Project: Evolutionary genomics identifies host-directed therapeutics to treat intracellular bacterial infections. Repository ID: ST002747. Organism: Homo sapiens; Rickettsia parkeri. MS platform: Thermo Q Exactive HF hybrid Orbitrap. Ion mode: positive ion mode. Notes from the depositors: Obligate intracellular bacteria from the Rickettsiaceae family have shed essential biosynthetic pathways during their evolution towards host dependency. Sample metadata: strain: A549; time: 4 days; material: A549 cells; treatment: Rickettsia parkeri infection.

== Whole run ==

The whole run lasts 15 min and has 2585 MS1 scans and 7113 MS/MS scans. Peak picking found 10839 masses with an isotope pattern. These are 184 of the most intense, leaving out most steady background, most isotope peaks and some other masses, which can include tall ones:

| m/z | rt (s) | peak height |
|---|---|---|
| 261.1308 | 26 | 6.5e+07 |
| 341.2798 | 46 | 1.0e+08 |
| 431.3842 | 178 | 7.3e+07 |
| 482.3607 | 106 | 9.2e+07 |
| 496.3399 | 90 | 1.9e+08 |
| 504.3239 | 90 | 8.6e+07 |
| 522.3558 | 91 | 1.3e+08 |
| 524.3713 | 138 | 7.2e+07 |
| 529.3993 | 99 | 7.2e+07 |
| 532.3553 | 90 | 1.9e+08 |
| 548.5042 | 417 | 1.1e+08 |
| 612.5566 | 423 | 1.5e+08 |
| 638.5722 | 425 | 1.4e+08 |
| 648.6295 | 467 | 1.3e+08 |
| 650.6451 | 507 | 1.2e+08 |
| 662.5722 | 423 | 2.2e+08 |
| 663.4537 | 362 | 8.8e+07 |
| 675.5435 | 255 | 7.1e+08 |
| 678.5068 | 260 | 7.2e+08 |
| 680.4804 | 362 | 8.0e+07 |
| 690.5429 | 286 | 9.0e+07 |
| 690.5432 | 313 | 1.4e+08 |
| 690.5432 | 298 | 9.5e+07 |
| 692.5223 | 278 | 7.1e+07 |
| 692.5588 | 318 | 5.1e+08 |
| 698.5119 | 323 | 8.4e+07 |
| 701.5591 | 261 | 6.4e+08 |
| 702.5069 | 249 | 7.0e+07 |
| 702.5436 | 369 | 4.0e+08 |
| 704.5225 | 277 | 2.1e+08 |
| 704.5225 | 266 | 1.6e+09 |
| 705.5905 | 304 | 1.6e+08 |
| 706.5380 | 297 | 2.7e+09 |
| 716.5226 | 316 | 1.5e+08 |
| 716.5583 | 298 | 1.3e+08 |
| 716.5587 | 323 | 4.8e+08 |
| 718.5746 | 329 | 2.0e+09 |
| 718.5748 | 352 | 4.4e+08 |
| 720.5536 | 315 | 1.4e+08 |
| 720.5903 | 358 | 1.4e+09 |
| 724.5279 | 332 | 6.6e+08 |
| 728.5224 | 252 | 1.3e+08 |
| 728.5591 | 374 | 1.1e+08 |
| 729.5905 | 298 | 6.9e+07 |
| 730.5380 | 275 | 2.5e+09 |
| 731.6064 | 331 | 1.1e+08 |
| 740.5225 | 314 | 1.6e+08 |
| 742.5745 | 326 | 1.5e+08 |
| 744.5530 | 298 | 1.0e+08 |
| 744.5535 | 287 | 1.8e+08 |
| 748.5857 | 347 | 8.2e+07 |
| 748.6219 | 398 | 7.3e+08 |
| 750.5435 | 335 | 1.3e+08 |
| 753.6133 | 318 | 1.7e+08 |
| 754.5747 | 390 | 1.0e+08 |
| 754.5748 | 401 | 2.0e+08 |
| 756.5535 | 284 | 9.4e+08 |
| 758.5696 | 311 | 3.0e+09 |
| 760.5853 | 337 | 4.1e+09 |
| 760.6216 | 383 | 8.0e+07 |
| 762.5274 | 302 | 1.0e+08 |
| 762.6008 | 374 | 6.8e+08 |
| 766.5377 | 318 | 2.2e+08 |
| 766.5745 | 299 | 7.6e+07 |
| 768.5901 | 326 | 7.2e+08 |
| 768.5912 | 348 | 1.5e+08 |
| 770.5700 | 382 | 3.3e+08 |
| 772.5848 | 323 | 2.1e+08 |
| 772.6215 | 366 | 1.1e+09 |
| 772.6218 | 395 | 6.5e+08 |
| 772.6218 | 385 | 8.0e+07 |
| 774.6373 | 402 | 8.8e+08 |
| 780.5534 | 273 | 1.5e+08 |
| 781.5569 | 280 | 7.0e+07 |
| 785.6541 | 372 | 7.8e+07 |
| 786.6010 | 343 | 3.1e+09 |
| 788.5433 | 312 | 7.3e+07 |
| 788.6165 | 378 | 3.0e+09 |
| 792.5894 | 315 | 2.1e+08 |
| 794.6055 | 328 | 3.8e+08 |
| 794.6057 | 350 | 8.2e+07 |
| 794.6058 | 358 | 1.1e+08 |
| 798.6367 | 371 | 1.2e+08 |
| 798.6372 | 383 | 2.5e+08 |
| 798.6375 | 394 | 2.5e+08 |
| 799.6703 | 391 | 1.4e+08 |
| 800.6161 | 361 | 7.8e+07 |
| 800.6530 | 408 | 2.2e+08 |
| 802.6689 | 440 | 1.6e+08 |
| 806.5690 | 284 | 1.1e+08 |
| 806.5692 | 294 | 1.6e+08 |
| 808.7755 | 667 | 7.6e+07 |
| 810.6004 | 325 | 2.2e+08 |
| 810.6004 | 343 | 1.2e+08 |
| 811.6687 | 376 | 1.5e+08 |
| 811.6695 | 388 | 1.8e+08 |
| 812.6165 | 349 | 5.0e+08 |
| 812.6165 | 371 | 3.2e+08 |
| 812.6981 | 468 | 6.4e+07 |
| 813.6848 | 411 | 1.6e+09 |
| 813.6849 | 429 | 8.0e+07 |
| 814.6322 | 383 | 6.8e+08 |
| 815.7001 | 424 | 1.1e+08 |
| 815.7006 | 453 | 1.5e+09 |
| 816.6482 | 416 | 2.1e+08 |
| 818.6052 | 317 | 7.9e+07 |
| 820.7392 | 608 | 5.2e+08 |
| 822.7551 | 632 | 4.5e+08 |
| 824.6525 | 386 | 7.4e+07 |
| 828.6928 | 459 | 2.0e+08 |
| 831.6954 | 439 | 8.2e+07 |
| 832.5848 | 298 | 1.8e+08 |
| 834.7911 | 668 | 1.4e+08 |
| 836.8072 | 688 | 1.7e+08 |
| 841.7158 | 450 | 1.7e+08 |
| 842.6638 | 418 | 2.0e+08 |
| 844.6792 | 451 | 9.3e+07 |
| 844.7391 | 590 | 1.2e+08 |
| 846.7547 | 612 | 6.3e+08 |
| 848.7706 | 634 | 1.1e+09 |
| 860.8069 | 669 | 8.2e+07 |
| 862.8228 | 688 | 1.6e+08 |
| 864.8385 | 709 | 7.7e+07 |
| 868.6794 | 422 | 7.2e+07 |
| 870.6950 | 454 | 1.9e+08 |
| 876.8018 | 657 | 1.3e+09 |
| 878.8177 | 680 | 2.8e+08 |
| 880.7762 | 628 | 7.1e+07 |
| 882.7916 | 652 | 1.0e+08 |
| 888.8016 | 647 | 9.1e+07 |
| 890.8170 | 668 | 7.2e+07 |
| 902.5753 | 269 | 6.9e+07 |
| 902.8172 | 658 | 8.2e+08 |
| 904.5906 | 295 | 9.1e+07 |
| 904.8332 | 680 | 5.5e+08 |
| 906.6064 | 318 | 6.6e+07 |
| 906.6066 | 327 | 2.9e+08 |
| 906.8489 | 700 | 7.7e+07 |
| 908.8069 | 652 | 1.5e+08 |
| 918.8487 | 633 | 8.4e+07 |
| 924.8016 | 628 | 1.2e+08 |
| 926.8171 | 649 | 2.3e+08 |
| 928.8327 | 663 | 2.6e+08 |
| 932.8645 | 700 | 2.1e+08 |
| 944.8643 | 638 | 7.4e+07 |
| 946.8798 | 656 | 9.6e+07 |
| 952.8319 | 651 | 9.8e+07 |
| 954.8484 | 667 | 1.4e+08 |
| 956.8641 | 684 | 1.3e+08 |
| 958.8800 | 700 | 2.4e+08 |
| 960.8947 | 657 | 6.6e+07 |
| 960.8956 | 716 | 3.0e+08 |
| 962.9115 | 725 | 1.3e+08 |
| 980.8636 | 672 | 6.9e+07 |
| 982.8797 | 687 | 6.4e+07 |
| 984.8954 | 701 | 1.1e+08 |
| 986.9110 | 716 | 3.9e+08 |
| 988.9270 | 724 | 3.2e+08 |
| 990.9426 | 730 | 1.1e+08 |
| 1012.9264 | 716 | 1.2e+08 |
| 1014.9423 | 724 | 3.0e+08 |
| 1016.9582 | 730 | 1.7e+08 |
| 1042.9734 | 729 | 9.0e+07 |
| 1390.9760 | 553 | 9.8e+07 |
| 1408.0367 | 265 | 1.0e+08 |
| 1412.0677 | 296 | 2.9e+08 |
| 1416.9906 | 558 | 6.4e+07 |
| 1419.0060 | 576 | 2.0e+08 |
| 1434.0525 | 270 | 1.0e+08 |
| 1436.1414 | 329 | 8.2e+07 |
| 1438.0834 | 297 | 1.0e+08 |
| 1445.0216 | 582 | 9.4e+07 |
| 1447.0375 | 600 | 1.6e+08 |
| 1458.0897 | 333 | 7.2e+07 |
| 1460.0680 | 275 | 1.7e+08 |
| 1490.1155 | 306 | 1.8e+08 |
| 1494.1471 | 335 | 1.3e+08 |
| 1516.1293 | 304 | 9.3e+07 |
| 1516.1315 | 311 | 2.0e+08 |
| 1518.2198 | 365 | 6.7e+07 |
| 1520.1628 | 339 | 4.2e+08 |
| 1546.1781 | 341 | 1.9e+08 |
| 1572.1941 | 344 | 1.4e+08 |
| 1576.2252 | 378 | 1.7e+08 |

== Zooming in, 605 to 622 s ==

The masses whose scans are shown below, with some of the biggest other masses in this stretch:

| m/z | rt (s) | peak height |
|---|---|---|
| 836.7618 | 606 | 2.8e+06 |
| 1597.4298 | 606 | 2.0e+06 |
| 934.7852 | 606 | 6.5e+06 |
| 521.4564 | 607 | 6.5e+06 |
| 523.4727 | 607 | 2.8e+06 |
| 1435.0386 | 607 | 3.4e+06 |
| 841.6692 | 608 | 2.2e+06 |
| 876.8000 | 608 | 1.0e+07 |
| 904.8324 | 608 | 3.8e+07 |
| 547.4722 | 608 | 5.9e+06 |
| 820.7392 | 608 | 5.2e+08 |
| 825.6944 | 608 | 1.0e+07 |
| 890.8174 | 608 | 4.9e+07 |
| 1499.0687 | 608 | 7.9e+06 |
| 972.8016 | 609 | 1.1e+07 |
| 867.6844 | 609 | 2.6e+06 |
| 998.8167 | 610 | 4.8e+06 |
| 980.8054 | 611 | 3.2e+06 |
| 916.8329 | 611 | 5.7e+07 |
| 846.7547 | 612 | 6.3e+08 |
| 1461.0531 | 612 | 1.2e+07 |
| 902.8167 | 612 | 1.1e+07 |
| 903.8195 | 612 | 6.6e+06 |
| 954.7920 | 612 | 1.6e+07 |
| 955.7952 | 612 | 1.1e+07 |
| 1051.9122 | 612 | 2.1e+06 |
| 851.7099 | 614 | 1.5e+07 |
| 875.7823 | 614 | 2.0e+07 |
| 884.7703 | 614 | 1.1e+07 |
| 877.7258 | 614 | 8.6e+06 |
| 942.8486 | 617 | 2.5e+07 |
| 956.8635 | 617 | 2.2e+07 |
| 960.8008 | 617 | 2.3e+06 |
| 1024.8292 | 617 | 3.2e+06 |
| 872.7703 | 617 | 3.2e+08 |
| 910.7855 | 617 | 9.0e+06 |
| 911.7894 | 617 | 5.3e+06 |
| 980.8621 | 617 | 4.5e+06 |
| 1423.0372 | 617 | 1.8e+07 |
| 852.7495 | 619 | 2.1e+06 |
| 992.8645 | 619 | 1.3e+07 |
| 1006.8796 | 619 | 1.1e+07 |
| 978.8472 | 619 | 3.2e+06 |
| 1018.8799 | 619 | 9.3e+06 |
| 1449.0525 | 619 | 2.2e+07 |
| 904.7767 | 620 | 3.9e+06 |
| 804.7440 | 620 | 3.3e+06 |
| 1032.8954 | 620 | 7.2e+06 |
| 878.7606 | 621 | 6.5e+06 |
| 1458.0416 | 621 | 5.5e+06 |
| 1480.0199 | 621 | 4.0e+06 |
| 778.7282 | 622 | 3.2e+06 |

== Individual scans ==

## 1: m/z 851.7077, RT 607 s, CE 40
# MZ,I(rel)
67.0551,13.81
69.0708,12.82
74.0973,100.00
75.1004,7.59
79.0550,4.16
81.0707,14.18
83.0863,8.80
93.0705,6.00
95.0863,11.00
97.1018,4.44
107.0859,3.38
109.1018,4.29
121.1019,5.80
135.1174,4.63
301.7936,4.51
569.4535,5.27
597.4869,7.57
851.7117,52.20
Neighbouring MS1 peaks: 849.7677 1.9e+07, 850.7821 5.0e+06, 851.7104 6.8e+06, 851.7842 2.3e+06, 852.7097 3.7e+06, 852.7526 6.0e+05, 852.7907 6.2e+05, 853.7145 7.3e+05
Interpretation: Ion formula probably C53H96NaO6+.

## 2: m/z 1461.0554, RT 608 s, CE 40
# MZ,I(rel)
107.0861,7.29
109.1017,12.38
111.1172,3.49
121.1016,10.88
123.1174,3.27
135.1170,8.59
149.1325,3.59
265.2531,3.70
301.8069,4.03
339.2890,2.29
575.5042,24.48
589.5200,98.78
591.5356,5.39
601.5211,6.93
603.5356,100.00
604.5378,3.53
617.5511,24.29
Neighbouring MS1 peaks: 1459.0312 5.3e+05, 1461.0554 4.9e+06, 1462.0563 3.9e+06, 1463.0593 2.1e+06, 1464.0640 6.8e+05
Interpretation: By mass alone: 121.1016 C9H13+, 109.1017 C8H13+, 107.0861 C8H11+. No confident formula. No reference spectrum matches.

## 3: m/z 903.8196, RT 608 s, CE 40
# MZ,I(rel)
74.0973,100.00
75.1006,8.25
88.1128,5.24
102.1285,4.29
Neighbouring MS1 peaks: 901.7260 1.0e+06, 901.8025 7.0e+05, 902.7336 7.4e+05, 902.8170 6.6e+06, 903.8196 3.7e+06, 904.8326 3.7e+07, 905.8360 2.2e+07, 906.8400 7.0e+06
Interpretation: Composition C57H108NO6+; not identified further. (p = 0.94) Class: Glycerolipids. What was isolated is the M+1 isotope of that ion.

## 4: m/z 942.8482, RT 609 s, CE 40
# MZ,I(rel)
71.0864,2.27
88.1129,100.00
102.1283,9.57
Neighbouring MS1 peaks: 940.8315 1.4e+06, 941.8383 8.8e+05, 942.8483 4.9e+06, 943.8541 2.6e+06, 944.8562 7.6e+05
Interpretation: Ion formula probably C60H112NO6+. (p = 0.83)

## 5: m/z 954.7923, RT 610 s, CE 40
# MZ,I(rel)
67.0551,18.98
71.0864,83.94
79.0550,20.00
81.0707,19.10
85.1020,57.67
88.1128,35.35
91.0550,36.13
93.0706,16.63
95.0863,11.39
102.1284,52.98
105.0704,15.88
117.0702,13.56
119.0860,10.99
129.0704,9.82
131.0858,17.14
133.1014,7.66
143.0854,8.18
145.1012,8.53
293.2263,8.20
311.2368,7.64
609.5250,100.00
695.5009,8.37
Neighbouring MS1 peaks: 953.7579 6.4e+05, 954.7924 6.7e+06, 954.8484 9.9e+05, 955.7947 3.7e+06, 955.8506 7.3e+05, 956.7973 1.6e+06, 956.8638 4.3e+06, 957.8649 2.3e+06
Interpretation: Ion formula probably C63H104NO5+. (p = 0.75).
Peak formulas, by exact mass:
67.0551 C5H7+
71.0864 C5H11+
79.0550 C6H7+
81.0707 C6H9+
85.1020 C6H13+
91.0550 C7H7+
93.0706 C7H9+
95.0863 C7H11+
105.0704 C8H9+
117.0702 C9H9+
119.0860 C9H11+
129.0704 C10H9+
131.0858 C10H11+
133.1014 C10H13+
145.1012 C11H13+

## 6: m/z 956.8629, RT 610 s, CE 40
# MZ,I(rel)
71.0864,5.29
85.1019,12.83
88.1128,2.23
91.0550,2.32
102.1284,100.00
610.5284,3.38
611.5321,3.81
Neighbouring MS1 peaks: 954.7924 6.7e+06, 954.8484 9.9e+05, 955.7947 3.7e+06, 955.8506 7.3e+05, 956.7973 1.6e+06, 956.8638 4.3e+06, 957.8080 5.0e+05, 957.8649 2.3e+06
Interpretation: Ion formula probably C61H114NO6+. (p = 0.88).
Peak formulas, by exact mass:
71.0864 C5H11+
85.1019 C6H13+

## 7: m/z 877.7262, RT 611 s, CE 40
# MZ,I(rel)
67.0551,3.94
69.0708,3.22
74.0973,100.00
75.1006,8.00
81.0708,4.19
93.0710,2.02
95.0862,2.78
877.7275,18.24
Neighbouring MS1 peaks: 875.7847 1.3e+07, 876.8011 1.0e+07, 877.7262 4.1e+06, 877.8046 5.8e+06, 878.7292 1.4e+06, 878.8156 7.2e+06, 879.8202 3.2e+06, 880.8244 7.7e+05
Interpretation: Composition C55H98NaO6+; not identified further. Some main peaks are unassigned, so the spectrum may be mixed. The spectrum may be mixed.

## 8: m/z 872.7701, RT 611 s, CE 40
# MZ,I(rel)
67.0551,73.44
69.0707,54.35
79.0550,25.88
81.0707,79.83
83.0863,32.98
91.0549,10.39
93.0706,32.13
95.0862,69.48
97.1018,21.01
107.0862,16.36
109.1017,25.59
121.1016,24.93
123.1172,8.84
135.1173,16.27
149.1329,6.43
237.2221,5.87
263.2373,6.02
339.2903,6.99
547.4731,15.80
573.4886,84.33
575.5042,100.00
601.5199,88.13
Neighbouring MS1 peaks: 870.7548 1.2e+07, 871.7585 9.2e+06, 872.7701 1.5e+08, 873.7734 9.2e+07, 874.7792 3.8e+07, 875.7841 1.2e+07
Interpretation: triacylglycerol; TG 52:4; C55H98O6; [M+NH4]+. Only the total of carbons and double bonds is known.
Peak formulas, by exact mass:
67.0551 C5H7+
69.0707 C5H9+
79.0550 C6H7+
81.0707 C6H9+
83.0863 C6H11+
91.0549 C7H7+
93.0706 C7H9+
95.0862 C7H11+
97.1018 C7H13+
107.0862 C8H11+
109.1017 C8H13+
121.1016 C9H13+
123.1172 C9H15+
135.1173 C10H15+
149.1329 C11H17+
237.2221 C16H29O+

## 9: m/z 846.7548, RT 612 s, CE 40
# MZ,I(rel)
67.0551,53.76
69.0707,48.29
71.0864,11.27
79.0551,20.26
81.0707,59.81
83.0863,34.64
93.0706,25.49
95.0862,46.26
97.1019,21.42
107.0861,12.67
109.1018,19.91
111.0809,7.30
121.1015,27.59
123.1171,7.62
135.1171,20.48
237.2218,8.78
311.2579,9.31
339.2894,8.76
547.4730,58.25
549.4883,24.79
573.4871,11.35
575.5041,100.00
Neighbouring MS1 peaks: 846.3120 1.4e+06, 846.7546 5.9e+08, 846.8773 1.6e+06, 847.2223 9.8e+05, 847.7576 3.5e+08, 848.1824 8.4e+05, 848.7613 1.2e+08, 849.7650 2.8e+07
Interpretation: triacylglycerol; TG 50:3; C53H96O6; [M+NH4]+. Sum composition; the individual chains are not resolved.
Peak formulas, by exact mass:
67.0551 C5H7+
69.0707 C5H9+
71.0864 C5H11+
79.0551 C6H7+
81.0707 C6H9+
83.0863 C6H11+
93.0706 C7H9+
95.0862 C7H11+
97.1019 C7H13+
107.0861 C8H11+
109.1018 C8H13+
111.0809 C7H11O+
121.1015 C9H13+
123.1171 C9H15+
135.1171 C10H15+
237.2218 C16H29O+

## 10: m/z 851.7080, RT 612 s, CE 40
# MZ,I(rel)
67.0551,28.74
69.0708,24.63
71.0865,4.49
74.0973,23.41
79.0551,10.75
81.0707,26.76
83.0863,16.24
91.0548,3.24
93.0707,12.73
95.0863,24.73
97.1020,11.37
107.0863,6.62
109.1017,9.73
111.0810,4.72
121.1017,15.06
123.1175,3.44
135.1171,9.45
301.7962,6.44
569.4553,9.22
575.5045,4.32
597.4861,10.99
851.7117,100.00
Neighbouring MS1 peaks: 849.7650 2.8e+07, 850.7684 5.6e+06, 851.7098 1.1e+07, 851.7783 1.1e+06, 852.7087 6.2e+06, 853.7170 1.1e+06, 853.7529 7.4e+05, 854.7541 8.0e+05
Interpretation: Elutes with scan 9, and together they fit one molecule, C53H96O6, as [M+NH4]+ there and [M+Na]+ here. That would make the ion C53H96NaO6+.
Peak formulas, by exact mass:
67.0551 C5H7+
69.0708 C5H9+
71.0865 C5H11+
79.0551 C6H7+
81.0707 C6H9+
83.0863 C6H11+
91.0548 C7H7+
93.0707 C7H9+
95.0863 C7H11+
97.1020 C7H13+
107.0863 C8H11+
109.1017 C8H13+
111.0810 C7H11O+
121.1017 C9H13+
123.1175 C9H15+
135.1171 C10H15+
575.5045 C35H68NaO4+
851.7117 C53H96NaO6+ precursor

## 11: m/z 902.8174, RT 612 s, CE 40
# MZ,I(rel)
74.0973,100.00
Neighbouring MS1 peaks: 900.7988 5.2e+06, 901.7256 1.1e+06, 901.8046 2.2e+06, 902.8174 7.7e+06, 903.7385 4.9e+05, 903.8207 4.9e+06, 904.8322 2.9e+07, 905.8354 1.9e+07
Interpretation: Composition C57H108NO6+; not identified further. (p = 0.98) Class: Glycerolipids.

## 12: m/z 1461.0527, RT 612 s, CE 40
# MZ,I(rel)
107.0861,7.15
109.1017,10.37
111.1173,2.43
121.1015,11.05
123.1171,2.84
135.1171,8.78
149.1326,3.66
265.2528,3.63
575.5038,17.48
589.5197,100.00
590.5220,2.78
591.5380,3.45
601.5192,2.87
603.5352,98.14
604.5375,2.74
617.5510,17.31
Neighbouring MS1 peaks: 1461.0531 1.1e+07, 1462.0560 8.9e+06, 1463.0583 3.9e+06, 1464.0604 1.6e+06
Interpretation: By mass alone: 121.1015 C9H13+, 109.1017 C8H13+, 107.0861 C8H11+. No confident formula. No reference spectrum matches.

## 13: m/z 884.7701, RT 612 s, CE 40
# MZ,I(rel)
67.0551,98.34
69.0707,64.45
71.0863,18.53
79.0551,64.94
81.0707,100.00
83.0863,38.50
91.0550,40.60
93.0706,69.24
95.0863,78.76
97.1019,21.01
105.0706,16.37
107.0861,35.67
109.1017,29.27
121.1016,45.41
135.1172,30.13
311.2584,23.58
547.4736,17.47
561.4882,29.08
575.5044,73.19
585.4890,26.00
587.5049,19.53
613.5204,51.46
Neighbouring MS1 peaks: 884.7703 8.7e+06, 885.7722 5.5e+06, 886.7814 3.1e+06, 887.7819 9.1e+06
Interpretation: Lipid: TG 53:5 (C56H98O6, [M+NH4]+). Only the total of carbons and double bonds is known.
Peak formulas, by exact mass:
67.0551 C5H7+
69.0707 C5H9+
71.0863 C5H11+
79.0551 C6H7+
81.0707 C6H9+
83.0863 C6H11+
91.0550 C7H7+
93.0706 C7H9+
95.0863 C7H11+
97.1019 C7H13+
105.0706 C8H9+
107.0861 C8H11+
109.1017 C8H13+
121.1016 C9H13+
135.1172 C10H15+
547.4736 C35H63O4+

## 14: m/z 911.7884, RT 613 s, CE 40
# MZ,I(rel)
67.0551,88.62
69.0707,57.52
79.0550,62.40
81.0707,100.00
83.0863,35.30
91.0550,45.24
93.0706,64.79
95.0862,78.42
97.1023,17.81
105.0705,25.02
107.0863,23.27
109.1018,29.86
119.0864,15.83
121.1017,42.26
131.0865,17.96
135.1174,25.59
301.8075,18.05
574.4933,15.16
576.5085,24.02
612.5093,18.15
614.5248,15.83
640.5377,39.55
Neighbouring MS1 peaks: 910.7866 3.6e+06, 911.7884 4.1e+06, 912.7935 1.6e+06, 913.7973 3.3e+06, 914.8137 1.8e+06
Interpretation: Ion formula probably C58H104NO6+.

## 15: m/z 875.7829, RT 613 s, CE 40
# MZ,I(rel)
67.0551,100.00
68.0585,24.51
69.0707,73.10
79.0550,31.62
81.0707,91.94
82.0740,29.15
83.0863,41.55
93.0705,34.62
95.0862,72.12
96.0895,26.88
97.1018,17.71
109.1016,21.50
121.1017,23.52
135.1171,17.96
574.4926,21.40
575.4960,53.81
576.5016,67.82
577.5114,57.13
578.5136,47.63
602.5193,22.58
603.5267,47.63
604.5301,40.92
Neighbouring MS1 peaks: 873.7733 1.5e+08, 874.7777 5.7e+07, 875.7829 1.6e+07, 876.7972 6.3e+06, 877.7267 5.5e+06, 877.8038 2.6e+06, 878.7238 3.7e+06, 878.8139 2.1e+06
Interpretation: By mass alone: 135.1171 C10H15+, 121.1017 C9H13+, 109.1016 C8H13+, 97.1018 C7H13+, 95.0862 C7H11+, 93.0705 C7H9+, 83.0863 C6H11+, 81.0707 C6H9+, 79.0550 C6H7+, 69.0707 C5H9+, 67.0551 C5H7+. No confident formula. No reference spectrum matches.

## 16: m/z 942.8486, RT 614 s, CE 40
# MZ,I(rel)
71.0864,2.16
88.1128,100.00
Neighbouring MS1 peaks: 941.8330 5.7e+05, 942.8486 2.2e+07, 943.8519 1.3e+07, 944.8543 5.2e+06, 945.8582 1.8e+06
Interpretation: Ion formula probably C60H112NO6+. (p = 0.83)

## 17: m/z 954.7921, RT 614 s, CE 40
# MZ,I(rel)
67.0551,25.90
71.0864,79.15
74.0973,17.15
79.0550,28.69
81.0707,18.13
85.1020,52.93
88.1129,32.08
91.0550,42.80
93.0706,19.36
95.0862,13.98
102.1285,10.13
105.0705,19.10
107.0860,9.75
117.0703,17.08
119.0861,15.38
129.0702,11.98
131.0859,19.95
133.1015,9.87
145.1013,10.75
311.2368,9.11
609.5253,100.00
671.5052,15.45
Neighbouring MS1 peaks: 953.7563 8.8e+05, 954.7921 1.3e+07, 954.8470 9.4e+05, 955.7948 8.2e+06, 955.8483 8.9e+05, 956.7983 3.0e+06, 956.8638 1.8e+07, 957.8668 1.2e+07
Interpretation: Ion formula probably C58H109KNO6+. This ion alone may not settle the call. (p = 0.76).
Peak formulas, by exact mass:
67.0551 C5H7+
71.0864 C5H11+
74.0973 C4H12N+
79.0550 C6H7+
81.0707 C6H9+
85.1020 C6H13+
88.1129 C5H14N+
91.0550 C7H7+
93.0706 C7H9+
95.0862 C7H11+
102.1285 C6H16N+
105.0705 C8H9+
107.0860 C8H11+
117.0703 C9H9+
119.0861 C9H11+
129.0702 C10H9+
131.0859 C10H11+
133.1015 C10H13+
145.1013 C11H13+
311.2368 C17H36KO2+
609.5253 C36H74KO4+
671.5052 C40H72KO5+

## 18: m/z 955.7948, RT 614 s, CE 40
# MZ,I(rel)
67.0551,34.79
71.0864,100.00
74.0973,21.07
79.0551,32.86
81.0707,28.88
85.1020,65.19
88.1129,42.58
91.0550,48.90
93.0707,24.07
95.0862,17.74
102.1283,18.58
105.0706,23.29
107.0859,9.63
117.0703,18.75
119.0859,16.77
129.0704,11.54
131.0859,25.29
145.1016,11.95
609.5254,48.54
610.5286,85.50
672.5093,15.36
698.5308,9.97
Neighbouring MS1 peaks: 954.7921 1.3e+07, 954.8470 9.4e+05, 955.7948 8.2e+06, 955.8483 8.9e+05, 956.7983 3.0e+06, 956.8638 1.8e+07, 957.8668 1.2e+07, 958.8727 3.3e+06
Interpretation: Ion formula probably C63H104NO5+. What was isolated is the M+1 isotope of that ion. (p = 0.73)

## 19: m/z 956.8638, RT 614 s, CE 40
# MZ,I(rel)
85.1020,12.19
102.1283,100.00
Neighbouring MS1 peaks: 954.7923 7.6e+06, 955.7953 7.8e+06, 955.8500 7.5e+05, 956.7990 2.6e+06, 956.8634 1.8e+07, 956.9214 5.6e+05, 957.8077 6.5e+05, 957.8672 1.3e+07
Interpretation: Ion formula probably C61H114NO6+. (p = 0.88).
Peak formulas, by exact mass:
85.1020 C6H13+

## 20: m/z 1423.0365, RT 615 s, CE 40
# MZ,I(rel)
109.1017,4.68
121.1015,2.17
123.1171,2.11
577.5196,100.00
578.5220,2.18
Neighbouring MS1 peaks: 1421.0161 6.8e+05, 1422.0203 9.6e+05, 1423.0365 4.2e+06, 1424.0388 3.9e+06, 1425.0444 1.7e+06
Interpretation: Composition C77H150NO17P2+; not identified further. Some main peaks are unassigned, so the spectrum may be mixed.

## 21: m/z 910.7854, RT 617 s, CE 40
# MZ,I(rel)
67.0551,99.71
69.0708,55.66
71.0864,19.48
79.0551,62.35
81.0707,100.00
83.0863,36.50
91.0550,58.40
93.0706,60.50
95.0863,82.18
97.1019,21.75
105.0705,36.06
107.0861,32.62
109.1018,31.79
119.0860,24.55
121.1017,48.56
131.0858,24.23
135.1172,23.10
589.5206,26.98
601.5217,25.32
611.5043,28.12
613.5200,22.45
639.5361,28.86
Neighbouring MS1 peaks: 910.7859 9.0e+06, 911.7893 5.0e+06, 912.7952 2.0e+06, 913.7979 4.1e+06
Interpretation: triacylglycerol; TG 55:6; C58H100O6; [M+NH4]+. Only the total of carbons and double bonds is known.
Peak formulas, by exact mass:
67.0551 C5H7+
69.0708 C5H9+
71.0864 C5H11+
79.0551 C6H7+
81.0707 C6H9+
83.0863 C6H11+
91.0550 C7H7+
93.0706 C7H9+
95.0863 C7H11+
97.1019 C7H13+
105.0705 C8H9+
107.0861 C8H11+
109.1018 C8H13+
119.0860 C9H11+
121.1017 C9H13+
131.0858 C10H11+
135.1172 C10H15+
601.5217 C39H69O4+

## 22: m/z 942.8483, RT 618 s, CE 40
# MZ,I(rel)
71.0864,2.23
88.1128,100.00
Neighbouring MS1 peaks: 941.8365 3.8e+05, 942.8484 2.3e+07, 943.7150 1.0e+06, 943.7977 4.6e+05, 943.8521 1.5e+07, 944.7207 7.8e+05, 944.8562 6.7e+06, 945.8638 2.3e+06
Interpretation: Ion formula probably C60H112NO6+. (p = 0.90)

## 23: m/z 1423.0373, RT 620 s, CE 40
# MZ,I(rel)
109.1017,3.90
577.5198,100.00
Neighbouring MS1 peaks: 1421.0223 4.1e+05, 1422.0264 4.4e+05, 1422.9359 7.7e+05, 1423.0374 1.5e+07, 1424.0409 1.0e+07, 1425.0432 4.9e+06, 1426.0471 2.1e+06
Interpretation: Composition C77H150NO17P2+; not identified further. Some main peaks are unassigned, so the spectrum may be mixed.

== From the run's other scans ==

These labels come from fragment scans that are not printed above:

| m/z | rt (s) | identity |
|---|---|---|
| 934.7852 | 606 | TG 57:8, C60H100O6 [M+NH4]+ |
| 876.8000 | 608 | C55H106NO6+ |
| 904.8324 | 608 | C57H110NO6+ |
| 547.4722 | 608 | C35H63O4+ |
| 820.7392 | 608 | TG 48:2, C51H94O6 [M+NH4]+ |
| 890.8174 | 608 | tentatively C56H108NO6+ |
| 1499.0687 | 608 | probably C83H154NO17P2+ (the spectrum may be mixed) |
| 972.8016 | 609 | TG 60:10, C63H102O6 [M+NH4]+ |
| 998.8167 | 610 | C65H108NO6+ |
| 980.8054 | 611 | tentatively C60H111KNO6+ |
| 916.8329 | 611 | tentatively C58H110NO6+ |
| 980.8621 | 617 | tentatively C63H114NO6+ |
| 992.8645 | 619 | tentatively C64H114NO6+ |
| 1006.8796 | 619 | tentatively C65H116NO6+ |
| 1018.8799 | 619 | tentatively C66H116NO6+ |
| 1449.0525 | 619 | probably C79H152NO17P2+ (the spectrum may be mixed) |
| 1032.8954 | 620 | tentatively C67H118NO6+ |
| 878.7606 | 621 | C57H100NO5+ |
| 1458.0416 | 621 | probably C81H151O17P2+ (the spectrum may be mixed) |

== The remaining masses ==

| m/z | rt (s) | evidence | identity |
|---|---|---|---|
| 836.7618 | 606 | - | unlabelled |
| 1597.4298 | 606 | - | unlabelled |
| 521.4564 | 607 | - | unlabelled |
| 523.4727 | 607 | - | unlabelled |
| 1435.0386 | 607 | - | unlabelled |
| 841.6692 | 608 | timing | probably [M+K]+ of the molecule that gives 820.7392 (TG 48:2) |
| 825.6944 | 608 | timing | probably [M+Na]+ of the molecule that gives 820.7392 (TG 48:2) |
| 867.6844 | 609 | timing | probably [M+K]+ of the molecule that gives 846.7547 (TG 50:3) |
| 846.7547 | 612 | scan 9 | TG 50:3, C53H96O6 [M+NH4]+ |
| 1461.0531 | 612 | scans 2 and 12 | unlabelled |
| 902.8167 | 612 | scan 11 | C57H108NO6+ |
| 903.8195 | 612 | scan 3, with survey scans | probably an isotope peak of 902.8167 |
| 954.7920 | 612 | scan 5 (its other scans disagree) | tentatively C63H104NO5+ |
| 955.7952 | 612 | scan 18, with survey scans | probably an isotope peak of 954.7920 |
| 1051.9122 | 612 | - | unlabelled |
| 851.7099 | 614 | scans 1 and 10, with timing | probably [M+Na]+ of the molecule that gives 846.7547 (TG 50:3) |
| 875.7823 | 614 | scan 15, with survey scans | probably an isotope peak of 872.7703 |
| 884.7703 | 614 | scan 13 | TG 53:5, C56H98O6 [M+NH4]+ |
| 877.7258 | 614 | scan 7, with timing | probably [M+Na]+ of the molecule that gives 872.7703 (TG 52:4) |
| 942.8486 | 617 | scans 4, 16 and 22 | tentatively C60H112NO6+ |
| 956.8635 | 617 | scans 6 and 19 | tentatively C61H114NO6+ |
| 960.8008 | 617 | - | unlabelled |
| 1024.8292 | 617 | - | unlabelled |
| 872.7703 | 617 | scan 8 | TG 52:4, C55H98O6 [M+NH4]+ |
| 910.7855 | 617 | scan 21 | TG 55:6, C58H100O6 [M+NH4]+ |
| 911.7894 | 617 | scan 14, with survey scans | probably an isotope peak of 910.7855 |
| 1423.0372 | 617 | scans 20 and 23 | probably C77H150NO17P2+ (the spectrum may be mixed) |
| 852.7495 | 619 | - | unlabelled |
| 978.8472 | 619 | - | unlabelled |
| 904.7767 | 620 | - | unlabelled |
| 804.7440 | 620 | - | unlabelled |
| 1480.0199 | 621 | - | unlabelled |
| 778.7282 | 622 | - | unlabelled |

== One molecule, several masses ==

- At 608 s, 3 masses probably come from one molecule, TG 48:2 (C51H94O6): 820.7392 [M+NH4]+, 825.6944 [M+Na]+ and 841.6692 [M+K]+.
- At 612 s, 3 masses probably come from one molecule, TG 50:3 (C53H96O6): 846.7547 [M+NH4]+, 851.7099 [M+Na]+ and 867.6844 [M+K]+.
- At 617 s, 2 masses probably come from one molecule, TG 52:4 (C55H98O6): 872.7703 [M+NH4]+ and 877.7258 [M+Na]+.